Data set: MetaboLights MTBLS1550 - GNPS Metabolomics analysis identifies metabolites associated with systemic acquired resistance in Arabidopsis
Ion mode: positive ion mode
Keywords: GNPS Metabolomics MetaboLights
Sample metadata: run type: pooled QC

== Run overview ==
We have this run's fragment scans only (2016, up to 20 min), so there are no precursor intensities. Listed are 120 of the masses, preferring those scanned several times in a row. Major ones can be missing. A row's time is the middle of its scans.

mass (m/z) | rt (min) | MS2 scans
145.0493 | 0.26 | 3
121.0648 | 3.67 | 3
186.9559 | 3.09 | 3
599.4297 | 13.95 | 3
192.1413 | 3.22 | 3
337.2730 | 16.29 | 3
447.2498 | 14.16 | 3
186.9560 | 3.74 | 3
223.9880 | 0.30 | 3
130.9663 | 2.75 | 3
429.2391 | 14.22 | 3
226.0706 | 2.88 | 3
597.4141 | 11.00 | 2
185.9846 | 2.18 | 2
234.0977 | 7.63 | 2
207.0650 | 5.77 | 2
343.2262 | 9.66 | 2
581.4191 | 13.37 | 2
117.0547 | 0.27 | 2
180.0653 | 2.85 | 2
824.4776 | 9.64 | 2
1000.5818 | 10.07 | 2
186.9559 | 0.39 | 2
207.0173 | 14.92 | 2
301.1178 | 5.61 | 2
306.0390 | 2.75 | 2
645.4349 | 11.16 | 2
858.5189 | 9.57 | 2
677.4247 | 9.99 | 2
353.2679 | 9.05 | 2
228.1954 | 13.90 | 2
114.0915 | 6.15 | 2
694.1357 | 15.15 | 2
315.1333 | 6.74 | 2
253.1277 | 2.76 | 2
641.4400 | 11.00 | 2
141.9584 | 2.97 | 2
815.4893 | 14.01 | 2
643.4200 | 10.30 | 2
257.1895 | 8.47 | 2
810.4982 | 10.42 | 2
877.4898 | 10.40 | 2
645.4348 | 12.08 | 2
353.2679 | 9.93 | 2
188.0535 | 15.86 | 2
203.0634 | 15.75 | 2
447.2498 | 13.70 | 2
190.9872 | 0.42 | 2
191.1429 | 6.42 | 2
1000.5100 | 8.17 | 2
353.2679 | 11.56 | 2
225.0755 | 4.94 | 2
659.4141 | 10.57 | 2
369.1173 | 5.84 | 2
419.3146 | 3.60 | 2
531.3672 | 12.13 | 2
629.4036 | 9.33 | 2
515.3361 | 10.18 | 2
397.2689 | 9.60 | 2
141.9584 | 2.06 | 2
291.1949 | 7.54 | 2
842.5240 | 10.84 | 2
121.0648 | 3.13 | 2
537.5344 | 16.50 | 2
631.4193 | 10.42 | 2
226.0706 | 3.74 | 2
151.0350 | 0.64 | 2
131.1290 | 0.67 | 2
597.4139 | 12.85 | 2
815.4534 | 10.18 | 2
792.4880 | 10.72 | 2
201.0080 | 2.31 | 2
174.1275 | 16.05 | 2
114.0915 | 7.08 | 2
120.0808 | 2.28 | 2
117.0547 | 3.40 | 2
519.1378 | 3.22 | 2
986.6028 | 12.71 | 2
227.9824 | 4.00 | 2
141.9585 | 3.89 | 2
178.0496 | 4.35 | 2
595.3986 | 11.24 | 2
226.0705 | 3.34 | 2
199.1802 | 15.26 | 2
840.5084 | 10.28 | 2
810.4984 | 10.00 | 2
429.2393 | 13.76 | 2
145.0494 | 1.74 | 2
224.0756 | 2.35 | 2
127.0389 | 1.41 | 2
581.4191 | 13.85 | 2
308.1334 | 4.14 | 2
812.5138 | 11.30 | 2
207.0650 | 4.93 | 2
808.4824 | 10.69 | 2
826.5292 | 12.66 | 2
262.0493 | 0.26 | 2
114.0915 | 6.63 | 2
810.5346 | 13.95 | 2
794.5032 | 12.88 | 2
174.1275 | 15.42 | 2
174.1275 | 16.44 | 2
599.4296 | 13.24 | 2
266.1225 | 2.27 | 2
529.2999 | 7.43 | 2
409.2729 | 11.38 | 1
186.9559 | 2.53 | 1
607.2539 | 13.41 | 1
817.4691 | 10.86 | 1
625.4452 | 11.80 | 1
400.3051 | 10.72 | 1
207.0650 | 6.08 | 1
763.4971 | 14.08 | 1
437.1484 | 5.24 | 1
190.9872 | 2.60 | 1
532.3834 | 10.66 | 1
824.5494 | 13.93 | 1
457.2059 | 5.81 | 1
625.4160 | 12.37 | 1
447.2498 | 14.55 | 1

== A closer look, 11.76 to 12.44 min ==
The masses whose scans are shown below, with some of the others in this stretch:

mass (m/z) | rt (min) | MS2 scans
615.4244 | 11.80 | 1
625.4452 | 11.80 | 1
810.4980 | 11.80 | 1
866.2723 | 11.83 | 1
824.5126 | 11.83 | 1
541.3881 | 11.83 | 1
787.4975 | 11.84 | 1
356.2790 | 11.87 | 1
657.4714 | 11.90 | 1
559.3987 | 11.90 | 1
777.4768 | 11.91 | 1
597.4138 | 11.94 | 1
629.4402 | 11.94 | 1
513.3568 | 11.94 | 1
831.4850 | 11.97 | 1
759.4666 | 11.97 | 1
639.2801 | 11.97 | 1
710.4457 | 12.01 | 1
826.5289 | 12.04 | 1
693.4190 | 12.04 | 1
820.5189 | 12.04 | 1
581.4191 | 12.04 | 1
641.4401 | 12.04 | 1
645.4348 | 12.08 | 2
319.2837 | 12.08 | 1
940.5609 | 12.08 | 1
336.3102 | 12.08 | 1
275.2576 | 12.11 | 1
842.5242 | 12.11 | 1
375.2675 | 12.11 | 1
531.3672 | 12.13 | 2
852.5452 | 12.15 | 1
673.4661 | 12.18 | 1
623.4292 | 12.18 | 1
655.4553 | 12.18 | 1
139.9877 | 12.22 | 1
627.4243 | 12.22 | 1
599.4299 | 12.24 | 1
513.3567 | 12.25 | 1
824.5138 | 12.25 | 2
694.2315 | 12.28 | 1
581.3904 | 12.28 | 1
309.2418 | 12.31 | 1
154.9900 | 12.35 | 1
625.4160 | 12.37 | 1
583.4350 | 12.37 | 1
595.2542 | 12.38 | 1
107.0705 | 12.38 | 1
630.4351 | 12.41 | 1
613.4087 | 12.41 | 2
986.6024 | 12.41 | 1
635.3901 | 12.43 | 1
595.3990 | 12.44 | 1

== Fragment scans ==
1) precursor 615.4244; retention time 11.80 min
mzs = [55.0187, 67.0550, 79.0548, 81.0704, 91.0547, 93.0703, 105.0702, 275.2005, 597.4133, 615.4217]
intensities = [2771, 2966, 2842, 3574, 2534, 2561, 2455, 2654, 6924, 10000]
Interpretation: By mass alone: 105.0702 C8H9+, 93.0703 C7H9+, 91.0547 C7H7+, 81.0704 C6H9+, 79.0548 C6H7+.

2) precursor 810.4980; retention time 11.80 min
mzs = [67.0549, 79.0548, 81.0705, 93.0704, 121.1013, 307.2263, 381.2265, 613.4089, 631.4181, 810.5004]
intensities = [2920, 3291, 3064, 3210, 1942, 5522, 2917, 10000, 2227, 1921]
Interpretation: By mass alone: 121.1013 C9H13+, 93.0704 C7H9+, 81.0705 C6H9+, 79.0548 C6H7+.

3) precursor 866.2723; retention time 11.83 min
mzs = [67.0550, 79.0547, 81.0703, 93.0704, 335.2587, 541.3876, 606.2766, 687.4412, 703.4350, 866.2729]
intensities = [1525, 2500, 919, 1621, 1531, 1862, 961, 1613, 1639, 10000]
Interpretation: By mass alone: 93.0704 C7H9+, 81.0703 C6H9+, 79.0547 C6H7+.

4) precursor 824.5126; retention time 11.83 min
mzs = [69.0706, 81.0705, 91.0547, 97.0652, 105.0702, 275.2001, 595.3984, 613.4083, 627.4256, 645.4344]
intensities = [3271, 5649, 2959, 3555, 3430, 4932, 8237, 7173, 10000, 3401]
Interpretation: By mass alone: 105.0702 C8H9+, 97.0652 C6H9O+, 91.0547 C7H7+, 81.0705 C6H9+.

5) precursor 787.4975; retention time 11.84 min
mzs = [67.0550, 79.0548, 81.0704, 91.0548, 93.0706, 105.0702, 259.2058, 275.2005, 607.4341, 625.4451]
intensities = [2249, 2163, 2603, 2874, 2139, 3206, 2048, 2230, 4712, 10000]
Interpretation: Precursor loses C6H10O5 to 625.4451. By mass alone: 105.0702 C8H9+, 91.0548 C7H7+, 81.0704 C6H9+, 79.0548 C6H7+.

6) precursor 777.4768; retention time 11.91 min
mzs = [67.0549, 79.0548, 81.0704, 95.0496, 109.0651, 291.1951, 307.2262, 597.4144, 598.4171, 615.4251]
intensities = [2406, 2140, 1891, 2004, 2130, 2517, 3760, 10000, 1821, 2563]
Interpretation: Best ion formula, uncertain: C43H69O12+.
Peaks: 67.0549 C5H7+; 79.0548 C6H7+; 81.0704 C6H9+; 95.0496 C6H7O+; 109.0651 C7H9O+; 291.1951 C18H27O3+; 307.2262 C19H31O3+; 597.4144 C37H57O6+ (loss of C6H12O6); 615.4251 C37H59O7+ (loss of C6H10O5)

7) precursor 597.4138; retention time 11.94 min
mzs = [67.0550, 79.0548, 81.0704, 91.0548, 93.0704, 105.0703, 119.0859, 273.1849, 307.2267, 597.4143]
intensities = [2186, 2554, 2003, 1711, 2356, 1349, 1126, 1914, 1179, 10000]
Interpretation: Best ion formula, uncertain: C37H57O6+.
Peaks: 67.0550 C5H7+; 79.0548 C6H7+; 81.0704 C6H9+; 91.0548 C7H7+; 93.0704 C7H9+; 105.0703 C8H9+; 119.0859 C9H11+; 273.1849 C18H25O2+; 307.2267 C19H31O3+; 597.4143 C37H57O6+ precursor

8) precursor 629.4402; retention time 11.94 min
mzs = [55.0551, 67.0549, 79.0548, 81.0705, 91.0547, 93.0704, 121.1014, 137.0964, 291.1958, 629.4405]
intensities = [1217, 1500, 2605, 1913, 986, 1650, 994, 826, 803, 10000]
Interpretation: Tentative formulas, best first: C38H61O7+, score 0.69. Top candidate: [M+H]+ of C38H60O7. If C38H61O7+: assigned product ions: 291.1958 C18H27O3+, 137.0964 C9H13O+, 121.1014 C9H13+, 93.0704 C7H9+, 91.0547 C7H7+, 81.0705 C6H9+, 79.0548 C6H7+, 67.0549 C5H7+, 55.0551 C4H7+.

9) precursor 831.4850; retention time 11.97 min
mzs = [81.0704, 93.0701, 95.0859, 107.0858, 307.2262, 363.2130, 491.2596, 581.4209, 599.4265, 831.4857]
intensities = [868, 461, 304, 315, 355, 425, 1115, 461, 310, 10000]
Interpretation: By mass alone: 107.0858 C8H11+, 95.0859 C7H11+, 93.0701 C7H9+, 81.0704 C6H9+.

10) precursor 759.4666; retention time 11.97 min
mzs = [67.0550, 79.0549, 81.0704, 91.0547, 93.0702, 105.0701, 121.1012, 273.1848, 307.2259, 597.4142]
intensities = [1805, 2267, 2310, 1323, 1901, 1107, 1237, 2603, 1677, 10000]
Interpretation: Best ion formula, uncertain: C43H67O11+. This ion alone may not settle the call.
Peaks: 67.0550 C5H7+; 79.0549 C6H7+; 81.0704 C6H9+; 91.0547 C7H7+; 93.0702 C7H9+; 105.0701 C8H9+; 121.1012 C9H13+; 273.1848 C18H25O2+; 597.4142 C37H57O6+ (loss of C6H10O5)

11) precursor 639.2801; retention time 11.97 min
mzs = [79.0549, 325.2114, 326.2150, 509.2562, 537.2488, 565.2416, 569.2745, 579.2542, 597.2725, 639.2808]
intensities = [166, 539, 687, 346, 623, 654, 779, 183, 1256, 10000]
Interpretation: Best ion formula, uncertain: C36H39N4O7+. The call may need more than this one scan.

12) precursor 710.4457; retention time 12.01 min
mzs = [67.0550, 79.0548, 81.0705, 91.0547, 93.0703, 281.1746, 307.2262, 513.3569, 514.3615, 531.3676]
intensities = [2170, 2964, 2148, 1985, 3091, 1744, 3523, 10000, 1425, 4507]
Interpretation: C38H64NO11+; most likely C38H60O11 as [M+NH4]+. No structure assigned.
Peaks: 67.0550 C5H7+; 79.0548 C6H7+; 81.0705 C6H9+; 91.0547 C7H7+; 93.0703 C7H9+; 281.1746 C16H25O4+; 513.3569 C32H49O5+ (loss of C6H15NO6); 531.3676 C32H51O6+ (loss of C6H13NO5)

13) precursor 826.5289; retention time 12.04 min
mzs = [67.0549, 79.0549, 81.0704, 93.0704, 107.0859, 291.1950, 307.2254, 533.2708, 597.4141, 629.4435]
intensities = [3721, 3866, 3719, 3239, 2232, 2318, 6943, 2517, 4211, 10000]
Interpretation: By mass alone: 107.0859 C8H11+, 93.0704 C7H9+, 81.0704 C6H9+.

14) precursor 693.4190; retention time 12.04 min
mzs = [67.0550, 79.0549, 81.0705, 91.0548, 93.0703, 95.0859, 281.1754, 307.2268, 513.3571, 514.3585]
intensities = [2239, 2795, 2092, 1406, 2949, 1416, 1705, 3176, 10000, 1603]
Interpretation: Appears at about the same time as scan 12, and the two masses fit one molecule, C38H60O11, as [M+NH4]+ there and [M+H]+ here. The ion is then C38H61O11+.
Peaks: 67.0550 C5H7+; 79.0549 C6H7+; 81.0705 C6H9+; 91.0548 C7H7+; 93.0703 C7H9+; 95.0859 C7H11+; 281.1754 C16H25O4+; 307.2268 C19H31O3+; 513.3571 C32H49O5+ (loss of C6H12O6)

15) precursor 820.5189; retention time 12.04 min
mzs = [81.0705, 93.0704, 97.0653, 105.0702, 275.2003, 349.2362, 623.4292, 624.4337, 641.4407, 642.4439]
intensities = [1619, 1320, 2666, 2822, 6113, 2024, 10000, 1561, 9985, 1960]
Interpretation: Ion formula C45H74NO12+; adduct and structure open.
Peaks: 81.0705 C6H9+; 93.0704 C7H9+; 97.0653 C6H9O+; 105.0702 C8H9+; 275.2003 C18H27O2+; 641.4407 C39H61O7+ (loss of C6H13NO5)

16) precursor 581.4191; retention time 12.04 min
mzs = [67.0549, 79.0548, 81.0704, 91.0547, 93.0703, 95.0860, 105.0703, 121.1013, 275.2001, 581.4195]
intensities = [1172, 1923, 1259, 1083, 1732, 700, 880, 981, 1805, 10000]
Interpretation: Tentative formulas, best first: C37H57O5+, score 0.80. If C37H57O5+: fragment formulas: 275.2001 C18H27O2+, 121.1013 C9H13+, 105.0703 C8H9+, 95.0860 C7H11+, 93.0703 C7H9+, 91.0547 C7H7+, 81.0704 C6H9+, 79.0548 C6H7+, 67.0549 C5H7+.

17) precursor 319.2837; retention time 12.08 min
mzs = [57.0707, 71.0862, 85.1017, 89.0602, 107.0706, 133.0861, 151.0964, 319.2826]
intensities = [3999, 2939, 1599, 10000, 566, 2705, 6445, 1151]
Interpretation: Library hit: Triethylene Glycol Monododecyl Ether; C18H38O4; [M+H]+; CCCCCCCCCCCCOCCOCCOCCO. Branching and double-bond position are not determined by this spectrum.
Peaks: 57.0707 C4H9+; 71.0862 C5H11+; 85.1017 C6H13+; 107.0706 C4H11O3+; 151.0964 C6H15O4+ (loss of C12H24); 319.2826 C18H39O4+ precursor

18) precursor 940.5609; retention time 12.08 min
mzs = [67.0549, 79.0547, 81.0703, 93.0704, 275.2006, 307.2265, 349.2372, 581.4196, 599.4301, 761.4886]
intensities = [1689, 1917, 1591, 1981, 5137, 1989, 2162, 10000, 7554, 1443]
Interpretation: C49H82NO16+; most likely C49H78O16 as [M+NH4]+. No structure assigned.
Peaks: 67.0549 C5H7+; 79.0547 C6H7+; 81.0703 C6H9+; 93.0704 C7H9+; 275.2006 C18H27O2+; 307.2265 C19H31O3+; 349.2372 C21H33O4+; 581.4196 C37H57O5+; 599.4301 C37H59O6+; 761.4886 C36H73O16+ (loss of C13H9N)

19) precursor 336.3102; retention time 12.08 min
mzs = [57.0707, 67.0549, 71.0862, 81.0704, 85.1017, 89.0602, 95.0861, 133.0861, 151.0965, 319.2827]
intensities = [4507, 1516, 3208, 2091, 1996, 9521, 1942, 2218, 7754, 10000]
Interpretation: Elutes with scan 17, and together they fit one molecule, C18H38O4, as [M+H]+ there and [M+NH4]+ here. That would make the ion C18H42NO4+.
Peaks: 57.0707 C4H9+; 67.0549 C5H7+; 71.0862 C5H11+; 81.0704 C6H9+; 85.1017 C6H13+; 95.0861 C7H11+; 151.0965 C6H15O4+ (loss of C12H27N)

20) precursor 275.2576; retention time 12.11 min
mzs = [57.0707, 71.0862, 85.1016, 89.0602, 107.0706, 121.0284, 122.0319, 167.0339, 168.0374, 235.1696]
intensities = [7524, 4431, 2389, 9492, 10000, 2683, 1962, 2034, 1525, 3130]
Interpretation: Tentatively 2-(2-dodecoxyethoxy)ethanol, CCCCCCCCCCCCOCCOCCO or a related isomer (C16H34O3, [M+H]+). Likely class: Organooxygen compounds.
Peaks: 57.0707 C4H9+; 71.0862 C5H11+; 85.1016 C6H13+ (loss of C10H22O3); 107.0706 C4H11O3+ (loss of C12H24)

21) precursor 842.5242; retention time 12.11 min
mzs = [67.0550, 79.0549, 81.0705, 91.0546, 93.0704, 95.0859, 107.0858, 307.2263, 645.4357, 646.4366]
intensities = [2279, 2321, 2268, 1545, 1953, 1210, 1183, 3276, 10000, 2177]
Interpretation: By mass alone: 107.0858 C8H11+, 95.0859 C7H11+, 93.0704 C7H9+, 91.0546 C7H7+, 81.0705 C6H9+.

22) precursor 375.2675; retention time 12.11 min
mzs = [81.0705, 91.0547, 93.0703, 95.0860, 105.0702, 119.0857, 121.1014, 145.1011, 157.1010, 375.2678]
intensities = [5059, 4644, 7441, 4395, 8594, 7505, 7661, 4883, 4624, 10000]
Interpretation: Best ion formula, uncertain: C27H35O+.
Peaks: 81.0705 C6H9+; 91.0547 C7H7+; 93.0703 C7H9+; 95.0860 C7H11+; 105.0702 C8H9+; 119.0857 C9H11+; 121.1014 C9H13+; 145.1011 C11H13+; 157.1010 C12H13+; 375.2678 C27H35O+ precursor
Ranked candidates: 3-hydroxy-10'-apo-alpha-carotenal, CC(C=CC=O)=CC=CC=C(C)C=CC=C(C)C=CC1C(C)=CC(O)CC1(C)C as [M+H-H2O]+, p=0.13; CC(C=CC=O)=CC=CC=C(C)C=CC=C(C)C=CC1C(C)=CC=CC1(C)C as [M+H]+ (in silico), p=0.09; something else, p=0.78

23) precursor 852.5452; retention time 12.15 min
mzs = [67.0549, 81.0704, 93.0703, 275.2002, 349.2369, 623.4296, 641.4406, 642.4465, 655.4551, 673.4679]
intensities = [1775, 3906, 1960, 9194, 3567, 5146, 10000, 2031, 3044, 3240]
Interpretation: By mass alone: 93.0703 C7H9+, 81.0704 C6H9+.

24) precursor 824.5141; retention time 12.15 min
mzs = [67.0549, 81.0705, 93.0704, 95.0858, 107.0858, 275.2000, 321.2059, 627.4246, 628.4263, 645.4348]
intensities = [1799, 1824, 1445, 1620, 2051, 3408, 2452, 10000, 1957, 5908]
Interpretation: By mass alone: 107.0858 C8H11+, 95.0858 C7H11+, 93.0704 C7H9+, 81.0705 C6H9+.

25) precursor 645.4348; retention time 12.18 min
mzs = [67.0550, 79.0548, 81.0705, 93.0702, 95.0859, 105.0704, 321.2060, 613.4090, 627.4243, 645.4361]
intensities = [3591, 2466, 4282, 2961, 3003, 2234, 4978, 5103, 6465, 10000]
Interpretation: Best ion formula, uncertain: C38H61O8+.
Peaks: 67.0550 C5H7+; 79.0548 C6H7+; 81.0705 C6H9+; 93.0702 C7H9+; 95.0859 C7H11+; 105.0704 C8H9+; 321.2060 C19H29O4+; 613.4090 C37H57O7+ (loss of CH4O); 627.4243 C38H59O7+ (loss of H2O); 645.4361 C38H61O8+ precursor

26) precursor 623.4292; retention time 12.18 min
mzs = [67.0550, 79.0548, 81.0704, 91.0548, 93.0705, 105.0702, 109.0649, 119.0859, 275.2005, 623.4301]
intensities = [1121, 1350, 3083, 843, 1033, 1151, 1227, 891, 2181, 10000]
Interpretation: Best ion formula, uncertain: C39H59O6+. This ion alone may not settle the call.
Peaks: 67.0550 C5H7+; 79.0548 C6H7+; 81.0704 C6H9+; 91.0548 C7H7+; 93.0705 C7H9+; 105.0702 C8H9+; 109.0649 C7H9O+; 119.0859 C9H11+; 275.2005 C18H27O2+; 623.4301 C39H59O6+ precursor

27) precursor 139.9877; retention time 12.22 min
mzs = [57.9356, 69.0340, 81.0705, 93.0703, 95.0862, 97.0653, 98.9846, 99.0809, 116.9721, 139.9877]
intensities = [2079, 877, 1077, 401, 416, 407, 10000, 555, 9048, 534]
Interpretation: Unknown.

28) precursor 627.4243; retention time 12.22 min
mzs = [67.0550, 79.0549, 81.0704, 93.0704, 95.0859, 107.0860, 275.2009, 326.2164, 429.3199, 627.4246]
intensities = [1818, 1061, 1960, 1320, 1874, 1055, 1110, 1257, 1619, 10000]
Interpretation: Best ion formula, uncertain: C38H59O7+. This ion alone may not settle the call.
Peaks: 67.0550 C5H7+; 79.0549 C6H7+; 81.0704 C6H9+; 93.0704 C7H9+; 95.0859 C7H11+; 107.0860 C8H11+; 275.2009 C18H27O2+; 627.4246 C38H59O7+ precursor

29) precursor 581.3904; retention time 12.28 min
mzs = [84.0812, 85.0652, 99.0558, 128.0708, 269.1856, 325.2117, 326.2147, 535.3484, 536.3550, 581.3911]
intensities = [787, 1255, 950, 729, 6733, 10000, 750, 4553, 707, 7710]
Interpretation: By mass alone: 128.0708 C6H10NO2+, 99.0558 C4H7N2O+, 85.0652 C5H9O+, 84.0812 C5H10N+. Tentative formulas, best first: C30H53N4O7+, score 0.18.

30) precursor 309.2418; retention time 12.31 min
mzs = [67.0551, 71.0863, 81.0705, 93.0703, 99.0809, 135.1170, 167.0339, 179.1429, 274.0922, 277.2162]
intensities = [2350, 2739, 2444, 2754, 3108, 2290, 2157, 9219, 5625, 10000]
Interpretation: A weak lead: FA 18:3;O methyl ester, C19H32O3, [M+H]+.
Peaks: 67.0551 C5H7+; 71.0863 C5H11+; 81.0705 C6H9+; 93.0703 C7H9+; 99.0809 C6H11O+; 135.1170 C10H15+ (loss of C9H18O3); 179.1429 C12H19O+ (loss of C7H14O2); 277.2162 C18H29O2+ (loss of CH4O)

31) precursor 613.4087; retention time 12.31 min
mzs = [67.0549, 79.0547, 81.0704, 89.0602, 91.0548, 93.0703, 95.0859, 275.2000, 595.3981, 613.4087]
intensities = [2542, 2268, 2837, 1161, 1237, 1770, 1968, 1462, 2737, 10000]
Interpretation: By mass alone: 95.0859 C7H11+, 93.0703 C7H9+, 91.0548 C7H7+, 89.0602 C4H9O2+, 81.0704 C6H9+, 79.0547 C6H7+.

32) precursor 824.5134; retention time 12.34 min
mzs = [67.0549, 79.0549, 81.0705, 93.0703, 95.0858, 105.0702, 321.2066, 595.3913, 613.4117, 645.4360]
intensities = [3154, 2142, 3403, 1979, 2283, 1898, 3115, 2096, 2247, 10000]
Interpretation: Best ion formula, uncertain: C44H74NO13+.
Peaks: 67.0549 C5H7+; 79.0549 C6H7+; 81.0705 C6H9+; 93.0703 C7H9+; 95.0858 C7H11+; 105.0702 C8H9+; 321.2066 C19H29O4+; 613.4117 C37H57O7+; 645.4360 C38H61O8+ (loss of C6H13NO5)

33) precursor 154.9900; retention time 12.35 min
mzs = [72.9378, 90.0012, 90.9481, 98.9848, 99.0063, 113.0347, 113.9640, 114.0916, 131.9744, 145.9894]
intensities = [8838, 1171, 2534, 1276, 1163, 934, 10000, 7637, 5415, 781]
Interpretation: Likely iron adduct ion: FeC4H7N2O+.

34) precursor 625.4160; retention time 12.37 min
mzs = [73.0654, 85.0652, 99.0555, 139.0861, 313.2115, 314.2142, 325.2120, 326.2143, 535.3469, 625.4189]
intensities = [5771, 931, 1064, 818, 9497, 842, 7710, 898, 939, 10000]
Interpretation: The ion at 313.2115 would be the monomer if this is a proton-bound dimer. By mass alone: 99.0555 C4H7N2O+, 85.0652 C5H9O+.

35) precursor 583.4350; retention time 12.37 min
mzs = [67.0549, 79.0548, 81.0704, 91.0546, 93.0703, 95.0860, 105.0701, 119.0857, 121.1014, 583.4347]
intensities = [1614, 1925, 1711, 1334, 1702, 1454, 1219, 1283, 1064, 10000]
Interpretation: Best ion formula, uncertain: C37H59O5+.
Peaks: 67.0549 C5H7+; 79.0548 C6H7+; 81.0704 C6H9+; 91.0546 C7H7+; 93.0703 C7H9+; 95.0860 C7H11+; 105.0701 C8H9+; 119.0857 C9H11+; 121.1014 C9H13+; 583.4347 C37H59O5+ precursor

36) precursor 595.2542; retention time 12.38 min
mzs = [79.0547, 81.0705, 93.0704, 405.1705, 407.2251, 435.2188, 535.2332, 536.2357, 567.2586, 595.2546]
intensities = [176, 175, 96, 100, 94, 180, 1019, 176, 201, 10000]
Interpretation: Best ion formula, uncertain: C34H35N4O6+. Likely class: Tetrapyrroles and derivatives.
Peaks: 79.0547 C6H7+; 81.0705 C6H9+; 93.0704 C7H9+; 435.2188 C28H27N4O+ (loss of C6H8O5); 535.2332 C32H31N4O4+ (loss of C2H4O2); 595.2546 C34H35N4O6+ precursor
Ranked candidates for C34H34N4O6 [M+H]+: C=CC1=C(C)C(=O)N2CCc3c([nH]c(C=c4[nH]c5c(c4CCC(=O)O)CCC4=C(CC)C(=O)N=C4C=5)c3CCC(=O)O)C=C12, p=0.07; CC(=O)C1=C(C)C2=NC1=Cc1[nH]c(c(=C(C)O)c1C)=CC1=NC(=CC3=NC(=C2)C(C)=C3CCC(=O)O)C(CCC(=O)O)=C1C, p=0.04; C=C(O)c1c(C)c2[nH]c1=CC1=C(C)C(=C(C)O)C(=N1)C=C1N=C(C=C3N=C(C=2)C(C)=C3CCC(=O)O)C(CCC(=O)O)=C1C, p=0.03; something else, p=0.86

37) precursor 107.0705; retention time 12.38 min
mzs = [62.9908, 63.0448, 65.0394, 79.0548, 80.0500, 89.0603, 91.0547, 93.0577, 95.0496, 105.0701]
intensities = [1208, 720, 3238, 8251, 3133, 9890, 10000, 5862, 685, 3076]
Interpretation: Ion formula C4H11O3+; adduct and structure open. Some main peaks are unassigned, so the spectrum may be mixed.

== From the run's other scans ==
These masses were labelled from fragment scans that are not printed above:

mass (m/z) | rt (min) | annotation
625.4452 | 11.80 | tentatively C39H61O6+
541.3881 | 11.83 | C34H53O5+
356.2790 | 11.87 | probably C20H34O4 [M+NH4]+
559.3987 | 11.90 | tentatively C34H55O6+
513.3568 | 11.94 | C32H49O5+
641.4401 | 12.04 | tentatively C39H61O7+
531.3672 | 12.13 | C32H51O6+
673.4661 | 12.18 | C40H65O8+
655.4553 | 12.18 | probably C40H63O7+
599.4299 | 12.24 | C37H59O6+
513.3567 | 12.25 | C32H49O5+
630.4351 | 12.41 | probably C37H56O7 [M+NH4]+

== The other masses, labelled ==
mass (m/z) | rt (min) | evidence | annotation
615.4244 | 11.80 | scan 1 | unassigned
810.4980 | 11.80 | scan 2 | unassigned
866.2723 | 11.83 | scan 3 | unassigned
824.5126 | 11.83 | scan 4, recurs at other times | unassigned (perhaps background, or a peak's tail)
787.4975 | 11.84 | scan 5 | unassigned
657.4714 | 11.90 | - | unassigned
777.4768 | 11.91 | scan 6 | tentatively C43H69O12+
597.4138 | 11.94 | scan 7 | tentatively C37H57O6+
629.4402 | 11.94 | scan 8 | unassigned
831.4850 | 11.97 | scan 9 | unassigned
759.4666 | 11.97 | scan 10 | tentatively C43H67O11+
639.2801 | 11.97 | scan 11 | tentatively C36H39N4O7+
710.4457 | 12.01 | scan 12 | probably C38H60O11 [M+NH4]+
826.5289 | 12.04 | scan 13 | unassigned
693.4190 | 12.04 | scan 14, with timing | probably [M+H]+ of the molecule that gives 710.4457 (C38H60O11)
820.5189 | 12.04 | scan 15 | C45H74NO12+
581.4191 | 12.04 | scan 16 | unassigned
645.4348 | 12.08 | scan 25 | tentatively C38H61O8+
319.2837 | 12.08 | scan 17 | putatively Triethylene Glycol Monododecyl Ether or an isomer, C18H38O4 [M+H]+, usually a lab contaminant
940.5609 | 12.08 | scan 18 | probably C49H78O16 [M+NH4]+
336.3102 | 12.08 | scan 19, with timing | probably [M+NH4]+ of the molecule that gives 319.2837 (putatively Triethylene Glycol Monododecyl Ether or an isomer), usually a lab contaminant
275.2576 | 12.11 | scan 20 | tentatively 2-(2-dodecoxyethoxy)ethanol or an isomer, C16H34O3 [M+H]+, usually a lab contaminant
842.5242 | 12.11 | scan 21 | unassigned
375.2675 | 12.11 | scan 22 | tentatively C27H35O+
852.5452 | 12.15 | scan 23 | unassigned
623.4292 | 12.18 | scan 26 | tentatively C39H59O6+
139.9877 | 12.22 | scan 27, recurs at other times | unassigned (perhaps background, or a peak's tail)
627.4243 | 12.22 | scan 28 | tentatively C38H59O7+
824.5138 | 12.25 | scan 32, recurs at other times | tentatively C44H74NO13+ (perhaps background, or a peak's tail)
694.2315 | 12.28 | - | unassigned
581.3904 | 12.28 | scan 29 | unassigned
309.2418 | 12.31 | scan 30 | tentatively FA 18:3;O methyl ester, C19H32O3 [M+H]+
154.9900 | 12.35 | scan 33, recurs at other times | probably an iron adduct ion (perhaps background, or a peak's tail)
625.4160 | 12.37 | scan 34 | unassigned
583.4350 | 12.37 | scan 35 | tentatively C37H59O5+
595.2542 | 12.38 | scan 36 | tentatively C34H35N4O6+
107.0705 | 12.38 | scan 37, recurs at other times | probably C4H11O3+ (the spectrum may be mixed) (perhaps background, or a peak's tail)
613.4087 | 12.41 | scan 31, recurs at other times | unassigned (perhaps background, or a peak's tail)
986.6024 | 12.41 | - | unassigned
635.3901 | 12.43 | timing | probably [M+Na]+ of the molecule that gives 630.4351 (C37H56O7)
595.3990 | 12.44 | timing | probably [M+H-H2O]+ of the molecule that gives 630.4351 (C37H56O7)

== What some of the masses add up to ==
- At 12.01 min, 2 masses probably come from one molecule, C38H60O11: 710.4457 [M+NH4]+ and 693.4190 [M+H]+.
- At 12.08 min, 2 masses probably come from one molecule, putatively Triethylene Glycol Monododecyl Ether or an isomer (C18H38O4), usually a lab contaminant: 319.2837 [M+H]+ and 336.3102 [M+NH4]+.
- At 12.41 min, 3 masses probably come from one molecule, C37H56O7: 630.4351 [M+NH4]+, 635.3901 [M+Na]+ and 595.3990 [M+H-H2O]+.